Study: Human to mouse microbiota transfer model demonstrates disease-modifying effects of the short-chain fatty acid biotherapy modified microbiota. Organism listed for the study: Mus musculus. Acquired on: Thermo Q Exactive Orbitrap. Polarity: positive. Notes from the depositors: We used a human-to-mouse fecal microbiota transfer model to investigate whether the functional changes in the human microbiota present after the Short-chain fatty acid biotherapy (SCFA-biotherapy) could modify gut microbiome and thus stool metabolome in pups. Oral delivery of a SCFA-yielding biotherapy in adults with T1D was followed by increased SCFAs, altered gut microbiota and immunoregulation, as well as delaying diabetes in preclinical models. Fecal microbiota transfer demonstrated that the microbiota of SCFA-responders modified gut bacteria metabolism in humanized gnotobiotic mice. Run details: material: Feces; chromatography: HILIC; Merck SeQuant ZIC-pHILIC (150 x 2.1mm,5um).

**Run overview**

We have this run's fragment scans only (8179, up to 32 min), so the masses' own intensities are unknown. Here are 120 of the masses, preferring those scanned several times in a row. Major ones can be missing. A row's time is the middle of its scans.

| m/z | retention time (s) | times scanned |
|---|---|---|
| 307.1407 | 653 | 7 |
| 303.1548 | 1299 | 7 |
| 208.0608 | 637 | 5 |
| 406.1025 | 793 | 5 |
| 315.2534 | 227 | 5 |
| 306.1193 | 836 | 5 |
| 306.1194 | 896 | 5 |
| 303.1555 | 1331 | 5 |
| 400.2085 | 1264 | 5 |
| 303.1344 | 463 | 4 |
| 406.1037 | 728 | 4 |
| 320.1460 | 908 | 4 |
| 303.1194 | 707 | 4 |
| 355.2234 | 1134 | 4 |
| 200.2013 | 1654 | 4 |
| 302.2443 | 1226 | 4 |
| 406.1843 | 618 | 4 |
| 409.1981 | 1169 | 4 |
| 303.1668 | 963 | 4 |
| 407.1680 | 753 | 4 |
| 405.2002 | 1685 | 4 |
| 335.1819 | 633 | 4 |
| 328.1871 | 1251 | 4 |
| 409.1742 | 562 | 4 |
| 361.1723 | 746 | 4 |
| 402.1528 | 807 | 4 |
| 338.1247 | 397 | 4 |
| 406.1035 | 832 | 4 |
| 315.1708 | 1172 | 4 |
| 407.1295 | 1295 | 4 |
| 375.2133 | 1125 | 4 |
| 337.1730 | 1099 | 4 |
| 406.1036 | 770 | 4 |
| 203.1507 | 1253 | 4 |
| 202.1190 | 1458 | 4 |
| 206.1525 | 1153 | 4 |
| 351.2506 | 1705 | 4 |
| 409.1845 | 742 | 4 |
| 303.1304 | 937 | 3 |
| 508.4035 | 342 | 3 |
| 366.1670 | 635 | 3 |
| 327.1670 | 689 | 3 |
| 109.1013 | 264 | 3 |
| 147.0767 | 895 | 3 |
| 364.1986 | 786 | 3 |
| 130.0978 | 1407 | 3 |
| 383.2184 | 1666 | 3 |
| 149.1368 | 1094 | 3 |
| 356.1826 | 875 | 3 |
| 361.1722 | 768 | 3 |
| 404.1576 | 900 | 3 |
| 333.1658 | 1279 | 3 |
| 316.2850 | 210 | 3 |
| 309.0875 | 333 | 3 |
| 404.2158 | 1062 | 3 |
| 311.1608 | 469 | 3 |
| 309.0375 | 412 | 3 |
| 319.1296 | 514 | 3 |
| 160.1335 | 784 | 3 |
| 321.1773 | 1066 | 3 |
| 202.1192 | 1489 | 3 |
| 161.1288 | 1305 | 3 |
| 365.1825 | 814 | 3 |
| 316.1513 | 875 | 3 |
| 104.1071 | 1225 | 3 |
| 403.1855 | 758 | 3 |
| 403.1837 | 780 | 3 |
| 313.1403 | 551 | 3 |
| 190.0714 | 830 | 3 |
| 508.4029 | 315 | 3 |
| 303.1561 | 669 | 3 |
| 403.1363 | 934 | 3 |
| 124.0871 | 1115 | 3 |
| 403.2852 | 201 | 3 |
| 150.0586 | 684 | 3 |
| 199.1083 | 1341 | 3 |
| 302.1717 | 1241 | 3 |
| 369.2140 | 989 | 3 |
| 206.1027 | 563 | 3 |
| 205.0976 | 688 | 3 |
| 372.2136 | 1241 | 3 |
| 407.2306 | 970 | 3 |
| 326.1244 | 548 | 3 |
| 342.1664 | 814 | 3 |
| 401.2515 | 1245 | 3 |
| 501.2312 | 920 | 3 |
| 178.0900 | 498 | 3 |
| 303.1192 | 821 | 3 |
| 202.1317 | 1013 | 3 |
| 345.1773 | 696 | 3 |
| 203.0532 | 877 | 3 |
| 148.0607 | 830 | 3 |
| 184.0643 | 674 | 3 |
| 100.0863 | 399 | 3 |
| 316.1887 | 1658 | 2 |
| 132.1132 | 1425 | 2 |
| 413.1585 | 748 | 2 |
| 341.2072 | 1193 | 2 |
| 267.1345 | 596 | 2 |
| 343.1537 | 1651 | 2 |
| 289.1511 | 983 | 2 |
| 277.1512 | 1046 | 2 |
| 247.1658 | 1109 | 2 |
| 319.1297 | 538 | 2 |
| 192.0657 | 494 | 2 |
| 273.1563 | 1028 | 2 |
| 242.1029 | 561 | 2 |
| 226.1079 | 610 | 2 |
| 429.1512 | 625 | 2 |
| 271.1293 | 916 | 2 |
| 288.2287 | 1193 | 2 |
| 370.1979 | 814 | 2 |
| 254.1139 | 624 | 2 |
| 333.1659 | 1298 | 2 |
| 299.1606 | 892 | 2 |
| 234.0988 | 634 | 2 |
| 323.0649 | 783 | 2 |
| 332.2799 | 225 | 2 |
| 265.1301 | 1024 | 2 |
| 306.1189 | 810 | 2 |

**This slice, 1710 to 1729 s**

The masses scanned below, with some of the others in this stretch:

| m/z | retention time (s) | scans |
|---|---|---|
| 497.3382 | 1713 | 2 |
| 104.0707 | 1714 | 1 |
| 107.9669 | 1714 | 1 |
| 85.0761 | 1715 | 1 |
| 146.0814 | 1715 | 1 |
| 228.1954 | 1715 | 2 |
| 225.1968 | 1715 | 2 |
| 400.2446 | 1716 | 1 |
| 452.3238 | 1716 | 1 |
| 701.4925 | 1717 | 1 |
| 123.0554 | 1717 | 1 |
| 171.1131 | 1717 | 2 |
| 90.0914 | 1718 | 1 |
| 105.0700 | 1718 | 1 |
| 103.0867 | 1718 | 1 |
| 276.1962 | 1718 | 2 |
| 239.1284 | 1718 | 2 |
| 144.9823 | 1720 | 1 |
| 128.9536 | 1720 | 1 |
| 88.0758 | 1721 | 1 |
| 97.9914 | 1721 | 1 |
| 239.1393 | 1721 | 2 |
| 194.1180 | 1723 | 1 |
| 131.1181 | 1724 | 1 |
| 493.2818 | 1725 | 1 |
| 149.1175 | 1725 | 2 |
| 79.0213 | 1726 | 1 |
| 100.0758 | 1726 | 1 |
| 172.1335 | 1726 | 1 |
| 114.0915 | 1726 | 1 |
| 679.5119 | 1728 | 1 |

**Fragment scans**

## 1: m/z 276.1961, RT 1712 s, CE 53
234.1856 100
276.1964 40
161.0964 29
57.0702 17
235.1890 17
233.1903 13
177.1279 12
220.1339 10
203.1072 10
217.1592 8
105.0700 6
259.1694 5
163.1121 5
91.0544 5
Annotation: Tentative composition C17H26NO2+. Confidence 0.85.
Fragment ions: 57.0702 C4H9+ | 91.0544 C7H7+ | 105.0700 C8H9+ | 161.0964 C11H13O+ | 163.1121 C11H15O+ | 177.1279 C12H17O+ loss of C5H9NO | 203.1072 C13H15O2+ loss of C4H11N | 217.1592 C15H21O+ loss of C2H5NO | 220.1339 C13H18NO2+ loss of C4H8 | 233.1903 C16H25O+ loss of HNCO | 234.1856 C15H24NO+ loss of C2H2O | 259.1694 C17H23O2+ loss of NH3 | 276.1964 C17H26NO2+ precursor

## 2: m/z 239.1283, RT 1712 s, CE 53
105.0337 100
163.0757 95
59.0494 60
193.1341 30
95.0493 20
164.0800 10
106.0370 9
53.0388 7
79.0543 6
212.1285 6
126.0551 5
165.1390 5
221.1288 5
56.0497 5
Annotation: Likely formula C13H18O4 ([M+H]+, ion C13H19O4+). Confidence 0.93.
Fragment ions: 53.0388 C4H5+ | 59.0494 C3H7O+ | 79.0543 C6H7+ | 95.0493 C6H7O+ | 105.0337 C7H5O+ | 163.0757 C10H11O2+ loss of C3H8O2
Possible structures for C13H18O4 [M+H]+ (probability): 2-[2-(2-methoxyethoxy)ethoxy]-1-phenylethanone, COCCOCCOCC(=O)c1ccccc1, p=0.14 | 1-(2-hydroxypropoxy)propan-2-yl benzoate, CC(O)COCC(C)OC(=O)c1ccccc1, p=0.09 | none of these, p=0.77

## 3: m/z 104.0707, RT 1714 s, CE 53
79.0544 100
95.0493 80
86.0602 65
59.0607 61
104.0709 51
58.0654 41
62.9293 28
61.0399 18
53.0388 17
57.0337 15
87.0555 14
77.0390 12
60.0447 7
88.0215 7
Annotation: Likely formula C4H9NO2 ([M+H]+, ion C4H10NO2+). Some main peaks are unassigned, so the spectrum may be mixed.

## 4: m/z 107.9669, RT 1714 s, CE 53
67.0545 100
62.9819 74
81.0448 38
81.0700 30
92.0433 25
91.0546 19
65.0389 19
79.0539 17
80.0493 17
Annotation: Formula: undetermined. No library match.

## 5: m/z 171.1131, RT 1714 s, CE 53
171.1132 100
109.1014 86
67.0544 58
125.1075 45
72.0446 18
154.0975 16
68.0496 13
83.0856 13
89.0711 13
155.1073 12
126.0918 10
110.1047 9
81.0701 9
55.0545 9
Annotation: Likely formula C8H14N2O2 ([M+H]+, ion C8H15N2O2+). Confidence 0.76.
Fragment ions: 55.0545 C4H7+ | 67.0544 C5H7+ | 68.0496 C4H6N+ | 72.0446 C3H6NO+ loss of C5H9NO | 81.0701 C6H9+ loss of C2H6N2O2 | 83.0856 C6H11+ loss of C2H4N2O2 | 89.0711 C3H9N2O+ loss of C5H6O | 125.1075 C7H13N2+ loss of CH2O2 | 126.0918 C7H12NO+ loss of CH3NO | 171.1132 C8H15N2O2+ precursor

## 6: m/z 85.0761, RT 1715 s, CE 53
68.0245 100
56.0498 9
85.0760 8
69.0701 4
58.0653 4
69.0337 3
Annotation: Likely formula C4H8N2 ([M+H]+, ion C4H9N2+). The spectrum may be mixed.

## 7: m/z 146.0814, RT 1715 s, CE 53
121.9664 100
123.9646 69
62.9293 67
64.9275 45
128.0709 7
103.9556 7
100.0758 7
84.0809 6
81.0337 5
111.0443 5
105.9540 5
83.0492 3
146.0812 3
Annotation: Tentative composition C6H12NO3+. The call may need more than this one scan. Some main peaks are unassigned, so the spectrum may be mixed.

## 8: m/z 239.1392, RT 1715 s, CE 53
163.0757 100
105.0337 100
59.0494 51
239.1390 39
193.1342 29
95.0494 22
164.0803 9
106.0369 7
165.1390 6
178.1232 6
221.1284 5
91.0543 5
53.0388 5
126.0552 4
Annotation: Ion formula C12H19N2O3+; adduct and structure open. Confidence 0.99.
Fragment ions: 53.0388 C4H5+ | 59.0494 C3H7O+ | 91.0543 C7H7+ | 95.0494 C6H7O+ | 105.0337 C7H5O+ | 126.0552 C6H8NO2+ | 163.0757 C10H11O2+ loss of C2H8N2O | 165.1390 C10H17N2+ loss of C2H2O3 | 178.1232 C11H16NO+ loss of CH3NO2 | 193.1342 C11H17N2O+ loss of CH2O2 | 221.1284 C12H17N2O2+ loss of H2O | 239.1390 C12H19N2O3+ precursor

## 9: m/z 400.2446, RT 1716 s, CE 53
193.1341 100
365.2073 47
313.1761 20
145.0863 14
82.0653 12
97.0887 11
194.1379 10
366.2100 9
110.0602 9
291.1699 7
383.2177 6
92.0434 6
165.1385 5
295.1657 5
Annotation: Likely formula C19H30N2O6 ([M+NH4]+, ion C19H34N3O6+). Confidence 0.85.
Fragment ions: 82.0653 C5H8N+ | 110.0602 C6H8NO+ | 145.0863 C7H13O3+ | 165.1385 C10H17N2+ | 193.1341 C11H17N2O+ | 291.1699 C16H23N2O3+ | 295.1657 C15H23N2O4+ | 313.1761 C15H25N2O5+ loss of C4H9NO | 365.2073 C19H29N2O5+ loss of H2O + NH3 | 383.2177 C19H31N2O6+ loss of NH3

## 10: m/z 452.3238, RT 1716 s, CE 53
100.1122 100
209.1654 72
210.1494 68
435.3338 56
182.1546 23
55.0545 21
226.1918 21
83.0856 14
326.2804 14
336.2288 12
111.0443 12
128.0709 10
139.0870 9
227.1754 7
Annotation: By mass alone: 139.0870 C7H11N2O+, 128.0709 C6H10NO2+, 111.0443 C6H7O2+, 100.1122 C6H14N+, 83.0856 C6H11+, 55.0545 C4H7+. Candidate ion formulas, none certain: C23H42N5O4+, score 0.40. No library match.

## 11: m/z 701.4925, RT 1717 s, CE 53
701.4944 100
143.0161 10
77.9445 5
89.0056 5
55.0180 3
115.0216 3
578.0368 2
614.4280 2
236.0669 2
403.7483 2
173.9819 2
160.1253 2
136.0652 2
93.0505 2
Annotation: By mass alone: 55.0180 C3H3O+. Formula: undetermined. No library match.

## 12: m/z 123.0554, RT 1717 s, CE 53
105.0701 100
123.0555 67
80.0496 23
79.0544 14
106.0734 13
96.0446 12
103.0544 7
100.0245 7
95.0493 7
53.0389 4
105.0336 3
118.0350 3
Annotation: Ion formula C6H7N2O+; adduct and structure open.

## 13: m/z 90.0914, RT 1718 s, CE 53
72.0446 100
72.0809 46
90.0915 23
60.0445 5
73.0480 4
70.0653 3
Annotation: Tentative composition C4H12NO+. The call may need more than this one scan. Some main peaks are unassigned, so the spectrum may be mixed.

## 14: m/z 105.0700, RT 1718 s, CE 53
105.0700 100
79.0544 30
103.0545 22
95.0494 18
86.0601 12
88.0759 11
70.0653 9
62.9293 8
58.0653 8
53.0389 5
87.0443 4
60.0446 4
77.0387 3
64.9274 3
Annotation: Losses from the precursor: C2H4 to 77.0387. By mass alone: 103.0545 C8H7+, 79.0544 C6H7+, 77.0387 C6H5+, 53.0389 C4H5+. Formula: undetermined. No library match.

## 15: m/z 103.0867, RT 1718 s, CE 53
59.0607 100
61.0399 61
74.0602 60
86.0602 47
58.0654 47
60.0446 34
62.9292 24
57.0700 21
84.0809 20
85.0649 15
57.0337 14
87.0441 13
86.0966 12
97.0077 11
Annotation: Likely formula C4H10N2O ([M+H]+, ion C4H11N2O+). Confidence 0.81.
Fragment ions: 57.0337 C3H5O+ loss of CH6N2 | 58.0654 C3H8N+ loss of CH3NO | 59.0607 C2H7N2+ loss of C2H4O | 60.0446 C2H6NO+ loss of C2H5N | 74.0602 C3H8NO+ loss of CH3N | 86.0602 C4H8NO+ loss of NH3

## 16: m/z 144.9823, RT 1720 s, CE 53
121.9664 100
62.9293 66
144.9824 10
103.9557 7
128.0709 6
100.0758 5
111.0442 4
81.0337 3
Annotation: Formula: undetermined. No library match.

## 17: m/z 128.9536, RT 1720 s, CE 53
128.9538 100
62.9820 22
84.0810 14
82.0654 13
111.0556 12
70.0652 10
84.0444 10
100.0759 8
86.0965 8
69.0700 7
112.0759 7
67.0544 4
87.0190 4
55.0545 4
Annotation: Formula: undetermined. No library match.

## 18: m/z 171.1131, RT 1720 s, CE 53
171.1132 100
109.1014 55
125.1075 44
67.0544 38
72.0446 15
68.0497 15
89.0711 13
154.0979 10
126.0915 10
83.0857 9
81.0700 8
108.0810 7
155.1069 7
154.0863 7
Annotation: Likely formula C8H14N2O2 ([M+H]+, ion C8H15N2O2+). Confidence 0.77.
Fragment ions: 67.0544 C5H7+ | 68.0497 C4H6N+ | 72.0446 C3H6NO+ loss of C5H9NO | 81.0700 C6H9+ loss of C2H6N2O2 | 83.0857 C6H11+ loss of C2H4N2O2 | 89.0711 C3H9N2O+ loss of C5H6O | 108.0810 C7H10N+ loss of CH5NO2 | 125.1075 C7H13N2+ loss of CH2O2 | 126.0915 C7H12NO+ loss of CH3NO | 154.0863 C8H12NO2+ loss of NH3 | 171.1132 C8H15N2O2+ precursor

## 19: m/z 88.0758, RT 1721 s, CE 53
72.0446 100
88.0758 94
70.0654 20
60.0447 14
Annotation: Tentative composition C4H10NO+. The call may need more than this one scan. Confidence 0.59.
Fragment ions: 60.0447 C2H6NO+ loss of C2H4 | 70.0654 C4H8N+ loss of H2O | 72.0446 C3H6NO+ loss of CH4 | 88.0758 C4H10NO+ precursor

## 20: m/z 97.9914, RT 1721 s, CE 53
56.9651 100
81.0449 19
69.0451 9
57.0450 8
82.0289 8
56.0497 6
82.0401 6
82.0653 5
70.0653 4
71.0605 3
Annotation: Formula: undetermined. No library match.

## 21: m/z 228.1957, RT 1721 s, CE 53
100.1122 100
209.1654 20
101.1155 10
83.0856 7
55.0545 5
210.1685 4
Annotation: Tentative composition C13H26NO2+. The call may need more than this one scan. Confidence 0.59. The spectrum may be mixed.
Fragment ions: 55.0545 C4H7+ | 83.0856 C6H11+ | 100.1122 C6H14N+
Possible structures for C13H25NO2 [M+H]+ (probability): 13-aminotridec-8-enoic acid, NCCCCC=CCCCCCCC(=O)O, p=0.35 | none of these, p=0.65

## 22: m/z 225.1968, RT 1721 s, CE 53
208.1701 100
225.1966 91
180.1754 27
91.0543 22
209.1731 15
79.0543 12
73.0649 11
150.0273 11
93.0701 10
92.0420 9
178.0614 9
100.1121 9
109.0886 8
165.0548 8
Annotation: Tentative composition C13H25N2O+. The call may need more than this one scan. Confidence 0.83.
Fragment ions: 73.0649 C4H9O+ | 79.0543 C6H7+ | 91.0543 C7H7+ | 93.0701 C7H9+ | 100.1121 C6H14N+ | 180.1754 C12H22N+ loss of CH3NO | 208.1701 C13H22NO+ loss of NH3 | 225.1966 C13H25N2O+ precursor

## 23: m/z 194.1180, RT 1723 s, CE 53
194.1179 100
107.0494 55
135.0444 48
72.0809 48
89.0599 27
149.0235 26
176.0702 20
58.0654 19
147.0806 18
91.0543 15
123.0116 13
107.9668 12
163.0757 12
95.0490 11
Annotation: Losses from the precursor: CH5N to 163.0757, C3H9N to 135.0444. By mass alone: 107.0494 C7H7O+, 95.0490 C6H7O+, 91.0543 C7H7+, 89.0599 C4H9O2+, 72.0809 C4H10N+, 58.0654 C3H8N+. Possible markers: 91.0543 (benzyl or tropylium), 89.0599 (polyethylene glycol unit). Formula: undetermined. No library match.

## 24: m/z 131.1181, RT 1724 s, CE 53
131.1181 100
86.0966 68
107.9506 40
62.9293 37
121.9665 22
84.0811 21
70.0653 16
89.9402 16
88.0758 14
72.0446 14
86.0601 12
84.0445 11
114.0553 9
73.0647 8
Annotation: Ion formula C6H15N2O+; adduct and structure open. Confidence 1.00.
Fragment ions: 70.0653 C4H8N+ loss of C2H7NO | 72.0446 C3H6NO+ loss of C3H9N | 73.0647 C4H9O+ loss of C2H6N2 | 84.0811 C5H10N+ loss of CH5NO | 86.0601 C4H8NO+ loss of C2H7N | 86.0966 C5H12N+ loss of CH3NO | 88.0758 C4H10NO+ loss of C2H5N | 131.1181 C6H15N2O+ precursor

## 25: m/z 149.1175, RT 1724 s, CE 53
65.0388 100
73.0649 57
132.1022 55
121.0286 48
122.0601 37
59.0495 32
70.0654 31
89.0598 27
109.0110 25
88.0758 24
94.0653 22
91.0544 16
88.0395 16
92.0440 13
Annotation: By mass alone: 89.0598 C4H9O2+, 88.0758 C4H10NO+, 73.0649 C4H9O+, 70.0654 C4H8N+, 59.0495 C3H7O+. Possible markers: 89.0598 (polyethylene glycol unit), 70.0654 (proline immonium). Formula: undetermined. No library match. The spectrum may be mixed.

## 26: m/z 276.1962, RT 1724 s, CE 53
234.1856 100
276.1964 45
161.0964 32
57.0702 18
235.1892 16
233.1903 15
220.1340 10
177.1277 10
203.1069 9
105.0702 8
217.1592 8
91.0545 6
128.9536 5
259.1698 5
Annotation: Likely formula C17H25NO2 ([M+H]+, ion C17H26NO2+). Confidence 0.80.
Fragment ions: 57.0702 C4H9+ | 91.0545 C7H7+ | 105.0702 C8H9+ | 161.0964 C11H13O+ | 177.1277 C12H17O+ loss of C5H9NO | 203.1069 C13H15O2+ loss of C4H11N | 217.1592 C15H21O+ loss of C2H5NO | 220.1340 C13H18NO2+ loss of C4H8 | 233.1903 C16H25O+ loss of HNCO | 234.1856 C15H24NO+ loss of C2H2O | 259.1698 C17H23O2+ loss of NH3 | 276.1964 C17H26NO2+ precursor

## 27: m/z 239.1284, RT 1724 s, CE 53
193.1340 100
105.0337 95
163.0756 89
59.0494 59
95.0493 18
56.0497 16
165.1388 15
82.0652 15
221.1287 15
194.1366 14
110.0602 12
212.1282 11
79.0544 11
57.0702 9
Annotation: Likely formula C13H18O4 ([M+H]+, ion C13H19O4+). The call may need more than this one scan. Confidence 0.70. The spectrum may be mixed.
Fragment ions: 57.0702 C4H9+ | 59.0494 C3H7O+ | 79.0544 C6H7+ | 95.0493 C6H7O+ | 105.0337 C7H5O+ | 163.0756 C10H11O2+ loss of C3H8O2
Possible structures for C13H18O4 [M+H]+ (probability): 1-(2-hydroxypropoxy)propan-2-yl benzoate, CC(O)COCC(C)OC(=O)c1ccccc1, p=0.14 | 1-(1-hydroxypropan-2-yloxy)propan-2-yl benzoate, CC(CO)OCC(C)OC(=O)c1ccccc1, p=0.07 | 2-(2-hydroxypropoxy)propyl benzoate, CC(O)COC(C)COC(=O)c1ccccc1, p=0.06 | 3-(3-hydroxypropoxy)propyl benzoate, O=C(OCCCOCCCO)c1ccccc1, p=0.04 | 2-(1-hydroxypropan-2-yloxy)propyl benzoate, CC(CO)OC(C)COC(=O)c1ccccc1, p=0.03 | none of these, p=0.66

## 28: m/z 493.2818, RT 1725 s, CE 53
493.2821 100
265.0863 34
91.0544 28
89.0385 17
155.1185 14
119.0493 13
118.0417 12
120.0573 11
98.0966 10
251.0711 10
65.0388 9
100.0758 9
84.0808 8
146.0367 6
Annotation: Likely formula C28H36N4O4 ([M+H]+, ion C28H37N4O4+). Confidence 0.94.
Fragment ions: 65.0388 C5H5+ | 84.0808 C5H10N+ | 89.0385 C7H5+ | 91.0544 C7H7+ | 98.0966 C6H12N+ | 100.0758 C5H10NO+ | 118.0417 C8H6O+• | 119.0493 C8H7O+ | 120.0573 C8H8O+• | 146.0367 C9H6O2+• | 155.1185 C8H15N2O+ | 251.0711 C16H11O3+ | 265.0863 C17H13O3+ | 493.2821 C28H37N4O4+ precursor
Possible structures for C28H36N4O4 [M+H]+ (probability): O=C1C2c3cc(ccc3OC2c2ccc(O)cc2)C2CC(O)=NCCCN1CCCCNCCCN2, p=0.10 | O=C1CC2NCCCNCCCCN(CCCN1)C(=O)C=Cc1ccc(O)c(c1)Oc1ccc2cc1, p=0.04 | none of these, p=0.86

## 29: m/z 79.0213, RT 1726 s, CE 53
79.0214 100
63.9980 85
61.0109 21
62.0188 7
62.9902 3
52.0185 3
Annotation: C2H6OS, seen as [M+H]+; assigned to Dimethyl sulfoxide, C[S+](C)[O-]. Confidence 0.90.
Fragment ions: 61.0109 C2H5S+ loss of H2O | 79.0214 C2H7OS+ precursor
Possible structures for C2H6OS [M+H]+ (probability): Dimethyl sulfoxide, C[S+](C)[O-], p=0.90 | none of these, p=0.10

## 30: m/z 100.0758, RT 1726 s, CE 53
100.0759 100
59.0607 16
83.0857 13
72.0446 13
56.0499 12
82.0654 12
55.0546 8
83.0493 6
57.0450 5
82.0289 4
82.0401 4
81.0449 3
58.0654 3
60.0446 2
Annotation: Likely formula C5H9NO ([M+H]+, ion C5H10NO+). Confidence 0.79.
Fragment ions: 55.0546 C4H7+ loss of CH3NO | 56.0499 C3H6N+ loss of C2H4O | 58.0654 C3H8N+ loss of C2H2O | 60.0446 C2H6NO+ loss of C3H4 | 72.0446 C3H6NO+ loss of C2H4 | 82.0654 C5H8N+ loss of H2O | 83.0493 C5H7O+ loss of NH3 | 100.0759 C5H10NO+ precursor

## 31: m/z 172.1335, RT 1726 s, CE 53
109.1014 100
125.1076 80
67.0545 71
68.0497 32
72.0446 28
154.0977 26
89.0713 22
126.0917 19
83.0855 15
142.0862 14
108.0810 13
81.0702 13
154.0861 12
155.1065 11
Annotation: Ion formula C9H18NO2+; adduct and structure open. Confidence 0.99.
Fragment ions: 67.0545 C5H7+ | 68.0497 C4H6N+ | 72.0446 C3H6NO+ | 81.0702 C6H9+ loss of C3H9NO2 | 83.0855 C6H11+ loss of C3H7NO2 | 108.0810 C7H10N+ | 109.1014 C8H13+ loss of CH5NO2 | 126.0917 C7H12NO+ loss of C2H6O | 142.0862 C7H12NO2+ loss of C2H6 | 155.1065 C9H15O2+ loss of NH3

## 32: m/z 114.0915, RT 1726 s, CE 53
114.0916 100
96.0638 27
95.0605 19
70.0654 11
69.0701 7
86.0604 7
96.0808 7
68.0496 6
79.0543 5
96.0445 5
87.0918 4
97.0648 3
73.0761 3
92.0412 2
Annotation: Ion formula C6H12NO+; adduct and structure open.

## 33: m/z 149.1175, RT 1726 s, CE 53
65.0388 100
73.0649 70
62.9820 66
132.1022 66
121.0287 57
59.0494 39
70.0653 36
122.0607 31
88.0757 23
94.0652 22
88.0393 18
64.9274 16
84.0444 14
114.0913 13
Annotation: By mass alone: 88.0757 C4H10NO+, 73.0649 C4H9O+, 70.0653 C4H8N+, 59.0494 C3H7O+. Possible markers: 70.0653 (proline immonium). Formula: undetermined. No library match. The spectrum may be mixed.

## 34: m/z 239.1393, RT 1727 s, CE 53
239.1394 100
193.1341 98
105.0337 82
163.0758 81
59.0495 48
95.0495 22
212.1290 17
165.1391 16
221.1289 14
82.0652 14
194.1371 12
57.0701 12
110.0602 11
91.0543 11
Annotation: Ion formula C12H19N2O3+; adduct and structure open. Confidence 0.99.
Fragment ions: 57.0701 C4H9+ | 59.0495 C3H7O+ | 82.0652 C5H8N+ | 91.0543 C7H7+ | 95.0495 C6H7O+ | 105.0337 C7H5O+ | 110.0602 C6H8NO+ | 163.0758 C10H11O2+ loss of C2H8N2O | 165.1391 C10H17N2+ loss of C2H2O3 | 193.1341 C11H17N2O+ loss of CH2O2 | 212.1290 C11H18NO3+ loss of HCN | 221.1289 C12H17N2O2+ loss of H2O | 239.1394 C12H19N2O3+ precursor

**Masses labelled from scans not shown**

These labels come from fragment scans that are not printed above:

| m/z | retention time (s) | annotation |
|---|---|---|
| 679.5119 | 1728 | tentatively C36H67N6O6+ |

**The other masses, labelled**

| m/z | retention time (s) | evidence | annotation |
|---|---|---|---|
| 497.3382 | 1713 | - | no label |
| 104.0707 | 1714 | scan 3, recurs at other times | probably C4H9NO2 [M+H]+ (the spectrum may be mixed) (perhaps background, or a peak's tail) |
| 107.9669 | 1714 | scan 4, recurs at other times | no label (perhaps background, or a peak's tail) |
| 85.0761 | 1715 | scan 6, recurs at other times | probably C4H8N2 [M+H]+ (the spectrum may be mixed) (perhaps background, or a peak's tail) |
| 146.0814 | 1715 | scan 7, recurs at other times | tentatively C6H12NO3+ (the spectrum may be mixed) (perhaps background, or a peak's tail) |
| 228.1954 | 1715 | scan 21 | tentatively C13H26NO2+ (the spectrum may be mixed) |
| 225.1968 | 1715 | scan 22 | tentatively C13H25N2O+ |
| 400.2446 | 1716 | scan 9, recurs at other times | probably C19H30N2O6 [M+NH4]+ (perhaps background, or a peak's tail) |
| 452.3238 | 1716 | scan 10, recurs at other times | no label (perhaps background, or a peak's tail) |
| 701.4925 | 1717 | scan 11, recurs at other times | no label (perhaps background, or a peak's tail) |
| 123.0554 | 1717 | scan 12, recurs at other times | probably C6H7N2O+ (perhaps background, or a peak's tail) |
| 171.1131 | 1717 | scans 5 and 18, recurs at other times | probably C8H14N2O2 [M+H]+ (perhaps background, or a peak's tail) |
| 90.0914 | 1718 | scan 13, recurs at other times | tentatively C4H12NO+ (the spectrum may be mixed) (perhaps background, or a peak's tail) |
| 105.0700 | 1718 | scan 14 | no label |
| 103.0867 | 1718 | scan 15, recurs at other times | probably C4H10N2O [M+H]+ (perhaps background, or a peak's tail) |
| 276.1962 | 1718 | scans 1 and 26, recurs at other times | probably C17H25NO2 [M+H]+ (perhaps background, or a peak's tail) |
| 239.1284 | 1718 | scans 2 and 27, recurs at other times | probably C13H18O4 [M+H]+ (perhaps background, or a peak's tail) |
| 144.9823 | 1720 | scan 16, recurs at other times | no label (perhaps background, or a peak's tail) |
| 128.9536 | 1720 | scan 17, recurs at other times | no label (perhaps background, or a peak's tail) |
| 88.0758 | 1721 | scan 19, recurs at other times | tentatively C4H10NO+ (perhaps background, or a peak's tail) |
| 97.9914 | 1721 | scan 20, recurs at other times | no label (perhaps background, or a peak's tail) |
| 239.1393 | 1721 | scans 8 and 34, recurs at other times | C12H19N2O3+ (perhaps background, or a peak's tail) |
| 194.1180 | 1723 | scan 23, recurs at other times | no label (perhaps background, or a peak's tail) |
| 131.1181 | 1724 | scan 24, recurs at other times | C6H15N2O+ (perhaps background, or a peak's tail) |
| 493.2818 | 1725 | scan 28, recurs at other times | probably C28H36N4O4 [M+H]+ (perhaps background, or a peak's tail) |
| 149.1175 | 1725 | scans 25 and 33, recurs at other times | no label (perhaps background, or a peak's tail) |
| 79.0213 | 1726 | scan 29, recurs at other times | Dimethyl sulfoxide, C2H6OS [M+H]+, usually a lab contaminant (perhaps background, or a peak's tail) |
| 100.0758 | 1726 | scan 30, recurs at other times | probably C5H9NO [M+H]+ (perhaps background, or a peak's tail) |
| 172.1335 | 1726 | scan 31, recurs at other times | C9H18NO2+ (perhaps background, or a peak's tail) |
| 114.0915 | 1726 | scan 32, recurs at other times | probably C6H12NO+ (perhaps background, or a peak's tail) |